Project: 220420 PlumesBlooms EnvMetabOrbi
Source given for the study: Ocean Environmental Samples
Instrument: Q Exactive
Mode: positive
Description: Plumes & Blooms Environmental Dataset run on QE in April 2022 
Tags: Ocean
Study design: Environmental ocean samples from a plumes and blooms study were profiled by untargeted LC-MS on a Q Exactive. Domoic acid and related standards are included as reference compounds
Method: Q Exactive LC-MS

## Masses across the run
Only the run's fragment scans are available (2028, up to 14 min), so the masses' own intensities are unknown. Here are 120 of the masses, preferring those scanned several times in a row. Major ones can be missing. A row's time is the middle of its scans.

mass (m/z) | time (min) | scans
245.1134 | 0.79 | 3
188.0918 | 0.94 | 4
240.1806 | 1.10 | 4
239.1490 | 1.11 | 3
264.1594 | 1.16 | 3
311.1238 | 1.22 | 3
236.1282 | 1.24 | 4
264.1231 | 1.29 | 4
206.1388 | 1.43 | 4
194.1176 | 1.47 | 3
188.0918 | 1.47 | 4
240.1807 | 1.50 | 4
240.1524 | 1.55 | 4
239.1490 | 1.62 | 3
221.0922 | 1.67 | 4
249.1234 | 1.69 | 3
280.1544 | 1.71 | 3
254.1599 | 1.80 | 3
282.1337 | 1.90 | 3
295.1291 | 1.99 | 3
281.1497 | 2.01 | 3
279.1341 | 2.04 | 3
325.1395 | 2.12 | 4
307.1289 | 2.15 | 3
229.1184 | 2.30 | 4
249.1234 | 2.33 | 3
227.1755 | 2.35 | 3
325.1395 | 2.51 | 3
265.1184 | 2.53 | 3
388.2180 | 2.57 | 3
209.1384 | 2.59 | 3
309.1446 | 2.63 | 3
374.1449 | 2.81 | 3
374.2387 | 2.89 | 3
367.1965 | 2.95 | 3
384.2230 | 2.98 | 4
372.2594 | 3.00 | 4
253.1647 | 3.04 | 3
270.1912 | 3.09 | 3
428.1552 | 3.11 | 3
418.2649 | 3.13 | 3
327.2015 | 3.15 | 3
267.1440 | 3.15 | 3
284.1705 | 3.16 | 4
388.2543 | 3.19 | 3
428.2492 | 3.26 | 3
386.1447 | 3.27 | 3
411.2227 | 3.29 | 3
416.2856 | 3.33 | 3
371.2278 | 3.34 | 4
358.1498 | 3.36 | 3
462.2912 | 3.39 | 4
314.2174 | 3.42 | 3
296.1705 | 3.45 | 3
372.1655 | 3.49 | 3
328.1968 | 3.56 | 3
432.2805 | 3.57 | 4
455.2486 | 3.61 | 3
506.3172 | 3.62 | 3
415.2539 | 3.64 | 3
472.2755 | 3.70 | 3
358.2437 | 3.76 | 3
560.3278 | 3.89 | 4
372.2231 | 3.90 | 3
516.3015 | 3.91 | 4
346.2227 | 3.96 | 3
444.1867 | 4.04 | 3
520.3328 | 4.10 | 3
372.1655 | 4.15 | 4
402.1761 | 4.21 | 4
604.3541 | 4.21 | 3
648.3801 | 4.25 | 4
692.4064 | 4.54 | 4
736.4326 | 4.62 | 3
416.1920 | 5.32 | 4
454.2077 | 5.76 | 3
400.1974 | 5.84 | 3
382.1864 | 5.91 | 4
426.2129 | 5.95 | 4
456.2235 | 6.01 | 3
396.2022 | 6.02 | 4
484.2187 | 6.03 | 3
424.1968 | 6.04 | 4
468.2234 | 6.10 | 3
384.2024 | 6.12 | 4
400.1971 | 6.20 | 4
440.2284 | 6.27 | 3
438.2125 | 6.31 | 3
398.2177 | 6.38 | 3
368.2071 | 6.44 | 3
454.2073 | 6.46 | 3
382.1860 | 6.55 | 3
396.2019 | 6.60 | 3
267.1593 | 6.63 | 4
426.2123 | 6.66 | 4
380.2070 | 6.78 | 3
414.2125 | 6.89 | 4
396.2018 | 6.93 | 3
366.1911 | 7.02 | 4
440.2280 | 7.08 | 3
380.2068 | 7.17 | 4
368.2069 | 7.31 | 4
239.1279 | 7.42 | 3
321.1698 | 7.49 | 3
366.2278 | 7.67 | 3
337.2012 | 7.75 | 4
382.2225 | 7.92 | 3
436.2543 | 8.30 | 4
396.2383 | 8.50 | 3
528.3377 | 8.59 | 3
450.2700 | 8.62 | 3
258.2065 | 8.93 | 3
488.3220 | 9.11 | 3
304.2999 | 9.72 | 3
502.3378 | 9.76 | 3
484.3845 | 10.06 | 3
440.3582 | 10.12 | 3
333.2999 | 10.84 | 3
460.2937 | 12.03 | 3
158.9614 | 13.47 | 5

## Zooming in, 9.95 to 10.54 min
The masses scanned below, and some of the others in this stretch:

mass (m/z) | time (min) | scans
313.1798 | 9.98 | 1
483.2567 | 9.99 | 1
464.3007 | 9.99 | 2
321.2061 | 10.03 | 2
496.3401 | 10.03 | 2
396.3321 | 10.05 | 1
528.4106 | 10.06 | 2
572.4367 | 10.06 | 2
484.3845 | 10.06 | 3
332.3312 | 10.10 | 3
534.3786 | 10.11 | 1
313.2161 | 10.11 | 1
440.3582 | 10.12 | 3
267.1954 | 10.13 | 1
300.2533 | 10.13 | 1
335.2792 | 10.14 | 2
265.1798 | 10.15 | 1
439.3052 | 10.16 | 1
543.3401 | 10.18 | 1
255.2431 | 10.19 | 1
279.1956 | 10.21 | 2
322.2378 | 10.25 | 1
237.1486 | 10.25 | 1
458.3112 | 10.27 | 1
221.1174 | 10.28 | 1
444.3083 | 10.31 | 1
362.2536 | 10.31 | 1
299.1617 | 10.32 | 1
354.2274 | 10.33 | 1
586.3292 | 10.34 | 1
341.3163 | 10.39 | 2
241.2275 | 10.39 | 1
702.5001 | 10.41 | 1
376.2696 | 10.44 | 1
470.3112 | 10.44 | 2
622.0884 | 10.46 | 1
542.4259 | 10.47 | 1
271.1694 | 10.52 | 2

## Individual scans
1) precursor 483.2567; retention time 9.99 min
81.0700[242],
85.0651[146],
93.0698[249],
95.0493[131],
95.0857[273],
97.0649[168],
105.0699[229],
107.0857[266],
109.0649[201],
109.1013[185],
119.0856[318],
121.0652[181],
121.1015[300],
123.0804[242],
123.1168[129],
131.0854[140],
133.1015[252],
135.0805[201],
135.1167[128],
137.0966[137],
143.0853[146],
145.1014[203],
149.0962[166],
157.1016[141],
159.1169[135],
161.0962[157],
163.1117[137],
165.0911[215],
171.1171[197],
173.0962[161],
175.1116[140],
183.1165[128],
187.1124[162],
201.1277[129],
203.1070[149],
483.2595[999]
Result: Best ion formula, uncertain: C23H40NaO9+.
Peak formulas, by exact mass:
  483.2595 C23H40NaO9+ precursor
  203.1070 C13H15O2+
  201.1277 C14H17O+
  187.1124 C13H15O+
  183.1165 C14H15+
  175.1116 C12H15O+
  173.0962 C12H13O+
  171.1171 C13H15+
  165.0911 C10H13O2+
  163.1117 C11H15O+
  161.0962 C11H13O+
  159.1169 C12H15+
  157.1016 C12H13+
  149.0962 C10H13O+
  145.1014 C11H13+
  143.0853 C11H11+
  137.0966 C9H13O+
  135.1167 C10H15+
  135.0805 C9H11O+
  133.1015 C10H13+
  131.0854 C10H11+
  123.1168 C9H15+
  123.0804 C8H11O+
  121.1015 C9H13+
  121.0652 C8H9O+
  119.0856 C9H11+
  109.1013 C8H13+
  109.0649 C7H9O+
  107.0857 C8H11+
  105.0699 C8H9+
  97.0649 C6H9O+
  95.0857 C7H11+
  95.0493 C6H7O+
  93.0698 C7H9+
  85.0651 C5H9O+
  81.0700 C6H9+

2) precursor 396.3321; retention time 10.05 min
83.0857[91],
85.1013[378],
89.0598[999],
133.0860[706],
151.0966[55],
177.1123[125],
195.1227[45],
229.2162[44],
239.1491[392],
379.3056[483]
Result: Tentatively 2-[2-[2-[2-(2-decoxyethoxy)ethoxy]ethoxy]ethoxy]ethanol, CCCCCCCCCCOCCOCCOCCOCCOCCO or a related isomer (C20H42O6, [M+NH4]+). Confidence 0.51.
Peak formulas, by exact mass:
  379.3056 C20H43O6+ (loss of NH3)
  239.1491 C10H23O6+
  195.1227 C8H19O5+
  177.1123 C8H17O4+
  151.0966 C6H15O4+
  133.0860 C6H13O3+
  89.0598 C4H9O2+
  85.1013 C6H13+
  83.0857 C6H11+

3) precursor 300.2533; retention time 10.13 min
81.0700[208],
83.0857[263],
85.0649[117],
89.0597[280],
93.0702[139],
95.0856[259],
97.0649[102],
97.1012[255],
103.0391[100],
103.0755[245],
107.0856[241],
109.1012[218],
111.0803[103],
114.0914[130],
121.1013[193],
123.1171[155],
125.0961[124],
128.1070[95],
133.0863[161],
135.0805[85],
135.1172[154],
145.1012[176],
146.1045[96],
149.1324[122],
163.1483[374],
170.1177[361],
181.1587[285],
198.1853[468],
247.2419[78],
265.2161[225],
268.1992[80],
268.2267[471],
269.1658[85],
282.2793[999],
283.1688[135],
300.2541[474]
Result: Ion formula C17H34NO3+; adduct and structure open. Confidence 0.99.
Peak formulas, by exact mass:
  300.2541 C17H34NO3+ precursor
  268.2267 C16H30NO2+ (loss of CH4O)
  265.2161 C17H29O2+ (loss of H2O + NH3)
  198.1853 C12H24NO+
  181.1587 C12H21O+
  170.1177 C9H16NO2+
  163.1483 C12H19+
  149.1324 C11H17+
  145.1012 C11H13+
  135.1172 C10H15+
  135.0805 C9H11O+
  128.1070 C7H14NO+
  125.0961 C8H13O+
  123.1171 C9H15+
  121.1013 C9H13+
  114.0914 C6H12NO+
  111.0803 C7H11O+
  109.1012 C8H13+
  107.0856 C8H11+
  103.0755 C5H11O2+
  103.0391 C4H7O3+
  97.1012 C7H13+
  97.0649 C6H9O+
  95.0856 C7H11+
  93.0702 C7H9+
  85.0649 C5H9O+
  83.0857 C6H11+
  81.0700 C6H9+

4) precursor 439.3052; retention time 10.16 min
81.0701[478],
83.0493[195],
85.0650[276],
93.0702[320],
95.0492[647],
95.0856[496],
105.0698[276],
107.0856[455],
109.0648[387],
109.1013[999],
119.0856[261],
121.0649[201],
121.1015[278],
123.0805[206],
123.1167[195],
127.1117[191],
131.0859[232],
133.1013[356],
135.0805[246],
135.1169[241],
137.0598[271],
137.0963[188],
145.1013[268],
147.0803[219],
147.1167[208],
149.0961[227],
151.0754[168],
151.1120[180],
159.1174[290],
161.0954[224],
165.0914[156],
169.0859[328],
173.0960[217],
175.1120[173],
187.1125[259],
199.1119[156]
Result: Likely formula C25H42O6 ([M+H]+, ion C25H43O6+). Confidence 0.88.
Peak formulas, by exact mass:
  199.1119 C14H15O+
  187.1125 C13H15O+
  175.1120 C12H15O+
  173.0960 C12H13O+
  169.0859 C9H13O3+
  165.0914 C10H13O2+
  161.0954 C11H13O+
  159.1174 C12H15+
  151.1120 C10H15O+
  151.0754 C9H11O2+
  149.0961 C10H13O+
  147.1167 C11H15+
  147.0803 C10H11O+
  145.1013 C11H13+
  137.0963 C9H13O+
  137.0598 C8H9O2+
  135.1169 C10H15+
  135.0805 C9H11O+
  133.1013 C10H13+
  131.0859 C10H11+
  127.1117 C8H15O+
  123.1167 C9H15+
  123.0805 C8H11O+
  121.1015 C9H13+
  121.0649 C8H9O+
  119.0856 C9H11+
  109.1013 C8H13+
  109.0648 C7H9O+
  107.0856 C8H11+
  105.0698 C8H9+
  95.0856 C7H11+
  95.0492 C6H7O+
  93.0702 C7H9+
  85.0650 C5H9O+
  83.0493 C5H7O+
  81.0701 C6H9+

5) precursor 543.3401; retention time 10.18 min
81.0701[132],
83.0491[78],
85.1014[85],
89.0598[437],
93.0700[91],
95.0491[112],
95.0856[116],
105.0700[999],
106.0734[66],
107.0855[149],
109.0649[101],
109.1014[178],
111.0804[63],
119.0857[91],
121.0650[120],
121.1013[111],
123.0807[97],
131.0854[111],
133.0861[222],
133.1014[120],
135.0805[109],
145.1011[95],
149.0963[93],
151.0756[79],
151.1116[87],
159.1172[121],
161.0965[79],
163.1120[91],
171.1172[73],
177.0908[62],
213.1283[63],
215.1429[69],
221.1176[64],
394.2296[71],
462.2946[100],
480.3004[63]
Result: By mass alone: 171.1172 C13H15+, 163.1120 C11H15O+, 159.1172 C12H15+, 151.1116 C10H15O+, 151.0756 C9H11O2+, 149.0963 C10H13O+, 145.1011 C11H13+, 135.0805 C9H11O+, 133.1014 C10H13+, 133.0861 C6H13O3+, 131.0854 C10H11+, 123.0807 C8H11O+, 121.1013 C9H13+, 121.0650 C8H9O+, 119.0857 C9H11+, 111.0804 C7H11O+, 109.1014 C8H13+, 109.0649 C7H9O+, 107.0855 C8H11+, 105.0700 C8H9+, 95.0856 C7H11+, 95.0491 C6H7O+, 93.0700 C7H9+, 89.0598 C4H9O2+, 85.1014 C6H13+, 83.0491 C5H7O+, 81.0701 C6H9+. No formula scored well. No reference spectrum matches.

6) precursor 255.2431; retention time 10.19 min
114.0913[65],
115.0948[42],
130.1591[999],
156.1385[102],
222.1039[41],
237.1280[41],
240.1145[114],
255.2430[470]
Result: By mass alone: 156.1385 C9H18NO+, 130.1591 C8H20N+, 114.0913 C6H12NO+. Formula candidates: C15H31N2O+ 0.47. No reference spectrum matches.

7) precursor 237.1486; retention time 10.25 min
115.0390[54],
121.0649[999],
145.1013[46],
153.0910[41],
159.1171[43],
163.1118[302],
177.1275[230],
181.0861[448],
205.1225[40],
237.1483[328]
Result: Ion formula C14H21O3+; adduct and structure open. Confidence 0.99.
Peak formulas, by exact mass:
  237.1483 C14H21O3+ precursor
  205.1225 C13H17O2+ (loss of CH4O)
  181.0861 C10H13O3+ (loss of C4H8)
  177.1275 C12H17O+ (loss of C2H4O2)
  163.1118 C11H15O+ (loss of C3H6O2)
  159.1171 C12H15+ (loss of C2H6O3)
  153.0910 C9H13O2+ (loss of C5H8O)
  145.1013 C11H13+ (loss of C3H8O3)
  121.0649 C8H9O+
  115.0390 C5H7O3+

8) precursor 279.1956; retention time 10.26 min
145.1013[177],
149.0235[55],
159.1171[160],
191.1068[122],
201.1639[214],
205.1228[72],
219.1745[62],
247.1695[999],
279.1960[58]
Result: Ion formula C17H27O3+; adduct and structure open. Confidence 1.00.
Peak formulas, by exact mass:
  279.1960 C17H27O3+ precursor
  247.1695 C16H23O2+ (loss of CH4O)
  219.1745 C15H23O+ (loss of C2H4O2)
  205.1228 C13H17O2+ (loss of C4H10O)
  201.1639 C15H21+ (loss of C2H6O3)
  191.1068 C12H15O2+ (loss of C5H12O)
  159.1171 C12H15+
  145.1013 C11H13+

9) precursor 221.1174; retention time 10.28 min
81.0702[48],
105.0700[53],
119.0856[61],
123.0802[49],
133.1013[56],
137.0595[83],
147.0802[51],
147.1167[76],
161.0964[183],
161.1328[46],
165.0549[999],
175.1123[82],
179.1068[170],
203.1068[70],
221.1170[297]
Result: Ion formula C13H17O3+; adduct and structure open. Confidence 1.00.
Peak formulas, by exact mass:
  221.1170 C13H17O3+ precursor
  203.1068 C13H15O2+ (loss of H2O)
  179.1068 C11H15O2+ (loss of C2H2O)
  175.1123 C12H15O+ (loss of CH2O2)
  165.0549 C9H9O3+ (loss of C4H8)
  161.0964 C11H13O+ (loss of C2H4O2)
  147.1167 C11H15+ (loss of C2H2O3)
  147.0802 C10H11O+ (loss of C3H6O2)
  137.0595 C8H9O2+ (loss of C5H8O)
  133.1013 C10H13+ (loss of C3H4O3)
  123.0802 C8H11O+ (loss of C5H6O2)
  119.0856 C9H11+
  105.0700 C8H9+
  81.0702 C6H9+

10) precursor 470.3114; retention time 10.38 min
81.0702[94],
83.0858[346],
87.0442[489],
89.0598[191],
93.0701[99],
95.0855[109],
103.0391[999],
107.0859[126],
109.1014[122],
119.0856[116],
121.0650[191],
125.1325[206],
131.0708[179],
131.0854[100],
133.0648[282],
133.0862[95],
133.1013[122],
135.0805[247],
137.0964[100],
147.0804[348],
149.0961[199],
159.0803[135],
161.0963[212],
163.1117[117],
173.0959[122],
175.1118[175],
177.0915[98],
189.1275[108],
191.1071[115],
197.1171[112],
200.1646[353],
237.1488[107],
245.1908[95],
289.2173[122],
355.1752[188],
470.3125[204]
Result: Ion formula C25H44NO7+; adduct and structure open. Confidence 0.99.
Peak formulas, by exact mass:
  470.3125 C25H44NO7+ precursor
  355.1752 C18H27O7+
  289.2173 C19H29O2+
  245.1908 C17H25O+
  237.1488 C14H21O3+
  200.1646 C11H22NO2+
  197.1171 C11H17O3+
  191.1071 C12H15O2+
  189.1275 C13H17O+
  177.0915 C11H13O2+
  175.1118 C12H15O+
  173.0959 C12H13O+
  163.1117 C11H15O+
  161.0963 C11H13O+
  159.0803 C11H11O+
  149.0961 C10H13O+
  147.0804 C10H11O+
  137.0964 C9H13O+
  135.0805 C9H11O+
  133.1013 C10H13+
  133.0648 C9H9O+
  131.0854 C10H11+
  131.0708 C6H11O3+
  125.1325 C9H17+
  121.0650 C8H9O+
  119.0856 C9H11+
  109.1014 C8H13+
  107.0859 C8H11+
  103.0391 C4H7O3+
  95.0855 C7H11+
  93.0701 C7H9+
  87.0442 C4H7O2+
  83.0858 C6H11+
  81.0702 C6H9+

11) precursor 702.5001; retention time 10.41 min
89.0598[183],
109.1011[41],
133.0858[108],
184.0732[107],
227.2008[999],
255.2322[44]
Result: Tentatively CCCCCCCCCCCC(=O)OCCOCCOCCOCCOCCOCCOCCOCCOCCOCCOCCO or a related isomer (C34H68O13, [M+NH4]+). Confidence 0.64. Likely class: Fatty Acyls.
Peak formulas, by exact mass:
  255.2322 C16H31O2+
  227.2008 C14H27O2+
  133.0858 C6H13O3+
  109.1011 C8H13+
  89.0598 C4H9O2+

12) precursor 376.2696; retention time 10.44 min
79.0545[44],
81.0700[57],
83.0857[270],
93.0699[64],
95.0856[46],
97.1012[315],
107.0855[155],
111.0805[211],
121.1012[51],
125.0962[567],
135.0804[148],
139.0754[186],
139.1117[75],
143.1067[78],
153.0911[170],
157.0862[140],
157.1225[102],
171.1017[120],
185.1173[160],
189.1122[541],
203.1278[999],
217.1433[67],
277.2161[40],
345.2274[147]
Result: Ion formula C19H38NO6+; adduct and structure open. Confidence 1.00.
Peak formulas, by exact mass:
  345.2274 C18H33O6+ (loss of CH5N)
  277.2161 C18H29O2+
  217.1433 C11H21O4+
  203.1278 C10H19O4+
  189.1122 C9H17O4+
  185.1173 C10H17O3+
  171.1017 C9H15O3+
  157.1225 C9H17O2+
  157.0862 C8H13O3+
  153.0911 C9H13O2+
  143.1067 C8H15O2+
  139.1117 C9H15O+
  139.0754 C8H11O2+
  135.0804 C9H11O+
  125.0962 C8H13O+
  121.1012 C9H13+
  111.0805 C7H11O+
  107.0855 C8H11+
  97.1012 C7H13+
  95.0856 C7H11+
  93.0699 C7H9+
  83.0857 C6H11+
  81.0700 C6H9+
  79.0545 C6H7+

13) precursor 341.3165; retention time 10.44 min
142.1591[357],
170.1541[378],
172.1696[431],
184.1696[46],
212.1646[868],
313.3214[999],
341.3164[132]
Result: Likely formula C20H40N2O2 ([M+H]+, ion C20H41N2O2+). Confidence 0.99.
Peak formulas, by exact mass:
  341.3164 C20H41N2O2+ precursor
  313.3214 C19H41N2O+ (loss of CO)
  212.1646 C12H22NO2+
  184.1696 C11H22NO+
  172.1696 C10H22NO+
  170.1541 C10H20NO+
  142.1591 C9H20N+

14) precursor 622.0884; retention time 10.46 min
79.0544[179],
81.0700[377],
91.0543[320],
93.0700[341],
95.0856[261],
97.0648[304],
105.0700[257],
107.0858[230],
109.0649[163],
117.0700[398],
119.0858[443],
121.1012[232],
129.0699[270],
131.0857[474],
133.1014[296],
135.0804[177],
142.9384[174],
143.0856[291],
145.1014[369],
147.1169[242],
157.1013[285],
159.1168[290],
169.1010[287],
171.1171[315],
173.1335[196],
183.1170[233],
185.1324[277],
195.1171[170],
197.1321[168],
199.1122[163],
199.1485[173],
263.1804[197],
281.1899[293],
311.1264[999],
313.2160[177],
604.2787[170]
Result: By mass alone: 171.1171 C13H15+, 169.1010 C13H13+, 159.1168 C12H15+, 157.1013 C12H13+, 147.1169 C11H15+, 145.1014 C11H13+, 143.0856 C11H11+, 135.0804 C9H11O+, 133.1014 C10H13+, 131.0857 C10H11+, 129.0699 C10H9+, 121.1012 C9H13+, 119.0858 C9H11+, 117.0700 C9H9+, 109.0649 C7H9O+, 107.0858 C8H11+, 105.0700 C8H9+, 97.0648 C6H9O+, 95.0856 C7H11+, 93.0700 C7H9+, 91.0543 C7H7+, 81.0700 C6H9+, 79.0544 C6H7+. No formula scored well. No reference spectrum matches.

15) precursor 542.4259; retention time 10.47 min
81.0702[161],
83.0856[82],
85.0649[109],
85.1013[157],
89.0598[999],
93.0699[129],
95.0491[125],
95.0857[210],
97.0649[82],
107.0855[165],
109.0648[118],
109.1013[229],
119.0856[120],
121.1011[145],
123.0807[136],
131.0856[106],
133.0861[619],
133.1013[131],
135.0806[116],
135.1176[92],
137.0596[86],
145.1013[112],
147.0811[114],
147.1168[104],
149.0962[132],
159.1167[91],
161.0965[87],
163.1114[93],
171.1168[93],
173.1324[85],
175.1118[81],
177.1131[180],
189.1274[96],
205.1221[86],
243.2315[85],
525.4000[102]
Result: Likely formula C27H56O9 ([M+NH4]+, ion C27H60NO9+). Confidence 0.91. Likely class: Organooxygen compounds. A better scan would help confirm this.
Structure candidates for C27H56O9 [M+NH4]+, most likely first:
  CCCCCCCCCCCOCCOCCOCCOCCOCCOCCOCCOCCO: 0.46
  none of these: 0.54
Peak formulas, by exact mass:
  525.4000 C27H57O9+ (loss of NH3)
  243.2315 C15H31O2+
  205.1221 C13H17O2+
  189.1274 C13H17O+
  177.1131 C8H17O4+
  175.1118 C12H15O+
  173.1324 C13H17+
  171.1168 C13H15+
  163.1114 C11H15O+
  161.0965 C11H13O+
  159.1167 C12H15+
  149.0962 C10H13O+
  147.1168 C11H15+
  147.0811 C10H11O+
  145.1013 C11H13+
  137.0596 C8H9O2+
  135.1176 C10H15+
  135.0806 C9H11O+
  133.1013 C10H13+
  133.0861 C6H13O3+
  131.0856 C10H11+
  123.0807 C8H11O+
  121.1011 C9H13+
  119.0856 C9H11+
  109.1013 C8H13+
  109.0648 C7H9O+
  107.0855 C8H11+
  97.0649 C6H9O+
  95.0857 C7H11+
  95.0491 C6H7O+
  93.0699 C7H9+
  89.0598 C4H9O2+
  85.1013 C6H13+
  85.0649 C5H9O+
  83.0856 C6H11+
  81.0702 C6H9+

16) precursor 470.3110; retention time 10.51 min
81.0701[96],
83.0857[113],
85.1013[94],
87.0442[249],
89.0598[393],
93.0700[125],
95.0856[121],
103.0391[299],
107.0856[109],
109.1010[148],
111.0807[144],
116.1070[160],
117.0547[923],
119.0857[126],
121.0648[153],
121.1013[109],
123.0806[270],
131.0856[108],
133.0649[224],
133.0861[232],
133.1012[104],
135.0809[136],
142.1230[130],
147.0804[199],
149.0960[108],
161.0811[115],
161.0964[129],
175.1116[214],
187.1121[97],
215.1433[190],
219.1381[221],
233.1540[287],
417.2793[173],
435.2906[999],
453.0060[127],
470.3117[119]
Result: Likely formula C25H40O7 ([M+NH4]+, ion C25H44NO7+). A better scan would help confirm this. Confidence 0.78.
Peak formulas, by exact mass:
  470.3117 C25H44NO7+ precursor
  233.1540 C15H21O2+
  219.1381 C14H19O2+
  215.1433 C15H19O+
  187.1121 C13H15O+
  175.1116 C12H15O+
  161.0964 C11H13O+
  161.0811 C7H13O4+
  149.0960 C10H13O+
  147.0804 C10H11O+
  135.0809 C9H11O+
  133.1012 C10H13+
  133.0649 C9H9O+
  131.0856 C10H11+
  123.0806 C8H11O+
  121.1013 C9H13+
  121.0648 C8H9O+
  119.0857 C9H11+
  117.0547 C5H9O3+
  111.0807 C7H11O+
  109.1010 C8H13+
  107.0856 C8H11+
  103.0391 C4H7O3+
  95.0856 C7H11+
  93.0700 C7H9+
  87.0442 C4H7O2+
  85.1013 C6H13+
  83.0857 C6H11+
  81.0701 C6H9+

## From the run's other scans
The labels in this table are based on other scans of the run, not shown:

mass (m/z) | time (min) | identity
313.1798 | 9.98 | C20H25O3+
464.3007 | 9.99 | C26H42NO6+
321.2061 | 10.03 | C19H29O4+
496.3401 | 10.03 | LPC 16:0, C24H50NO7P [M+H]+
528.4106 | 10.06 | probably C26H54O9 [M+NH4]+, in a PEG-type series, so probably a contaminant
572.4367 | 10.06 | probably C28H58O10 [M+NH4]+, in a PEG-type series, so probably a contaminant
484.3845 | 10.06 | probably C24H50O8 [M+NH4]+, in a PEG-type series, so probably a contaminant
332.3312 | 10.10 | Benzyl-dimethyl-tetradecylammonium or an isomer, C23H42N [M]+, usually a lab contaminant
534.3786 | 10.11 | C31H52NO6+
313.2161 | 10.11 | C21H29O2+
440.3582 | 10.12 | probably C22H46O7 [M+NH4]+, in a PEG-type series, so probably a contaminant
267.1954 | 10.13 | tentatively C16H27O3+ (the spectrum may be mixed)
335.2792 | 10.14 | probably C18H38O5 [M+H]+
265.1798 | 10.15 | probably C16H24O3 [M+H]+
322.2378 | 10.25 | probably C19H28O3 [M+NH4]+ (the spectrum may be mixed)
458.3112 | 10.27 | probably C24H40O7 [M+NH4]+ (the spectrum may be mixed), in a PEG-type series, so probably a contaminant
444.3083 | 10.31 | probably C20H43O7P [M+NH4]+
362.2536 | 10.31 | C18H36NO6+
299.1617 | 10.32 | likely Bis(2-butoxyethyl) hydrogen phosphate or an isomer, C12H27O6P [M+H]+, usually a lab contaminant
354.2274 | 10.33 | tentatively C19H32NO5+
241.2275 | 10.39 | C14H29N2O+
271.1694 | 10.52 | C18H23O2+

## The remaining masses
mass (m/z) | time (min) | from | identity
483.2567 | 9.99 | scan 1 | tentatively C23H40NaO9+
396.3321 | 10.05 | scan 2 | tentatively 2-[2-[2-[2-(2-decoxyethoxy)ethoxy]ethoxy]ethoxy]ethanol or an isomer, C20H42O6 [M+NH4]+, usually a lab contaminant
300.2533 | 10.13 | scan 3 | C17H34NO3+
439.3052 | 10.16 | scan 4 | probably C25H42O6 [M+H]+
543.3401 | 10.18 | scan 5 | unknown
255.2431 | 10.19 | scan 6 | unknown
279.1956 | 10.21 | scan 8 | C17H27O3+
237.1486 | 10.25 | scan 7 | C14H21O3+
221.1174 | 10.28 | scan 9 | C13H17O3+
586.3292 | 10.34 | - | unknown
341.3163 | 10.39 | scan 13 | probably C20H40N2O2 [M+H]+
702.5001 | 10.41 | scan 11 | tentatively CCCCCCCCCCCC(=O)OCCOCCOCCOCCOCCOCCOCCOCCOCCOCCOCCO or an isomer, C34H68O13 [M+NH4]+, usually a lab contaminant
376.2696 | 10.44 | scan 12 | C19H38NO6+
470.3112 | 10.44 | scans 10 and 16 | probably C25H40O7 [M+NH4]+
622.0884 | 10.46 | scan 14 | unknown
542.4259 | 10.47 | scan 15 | probably C27H56O9 [M+NH4]+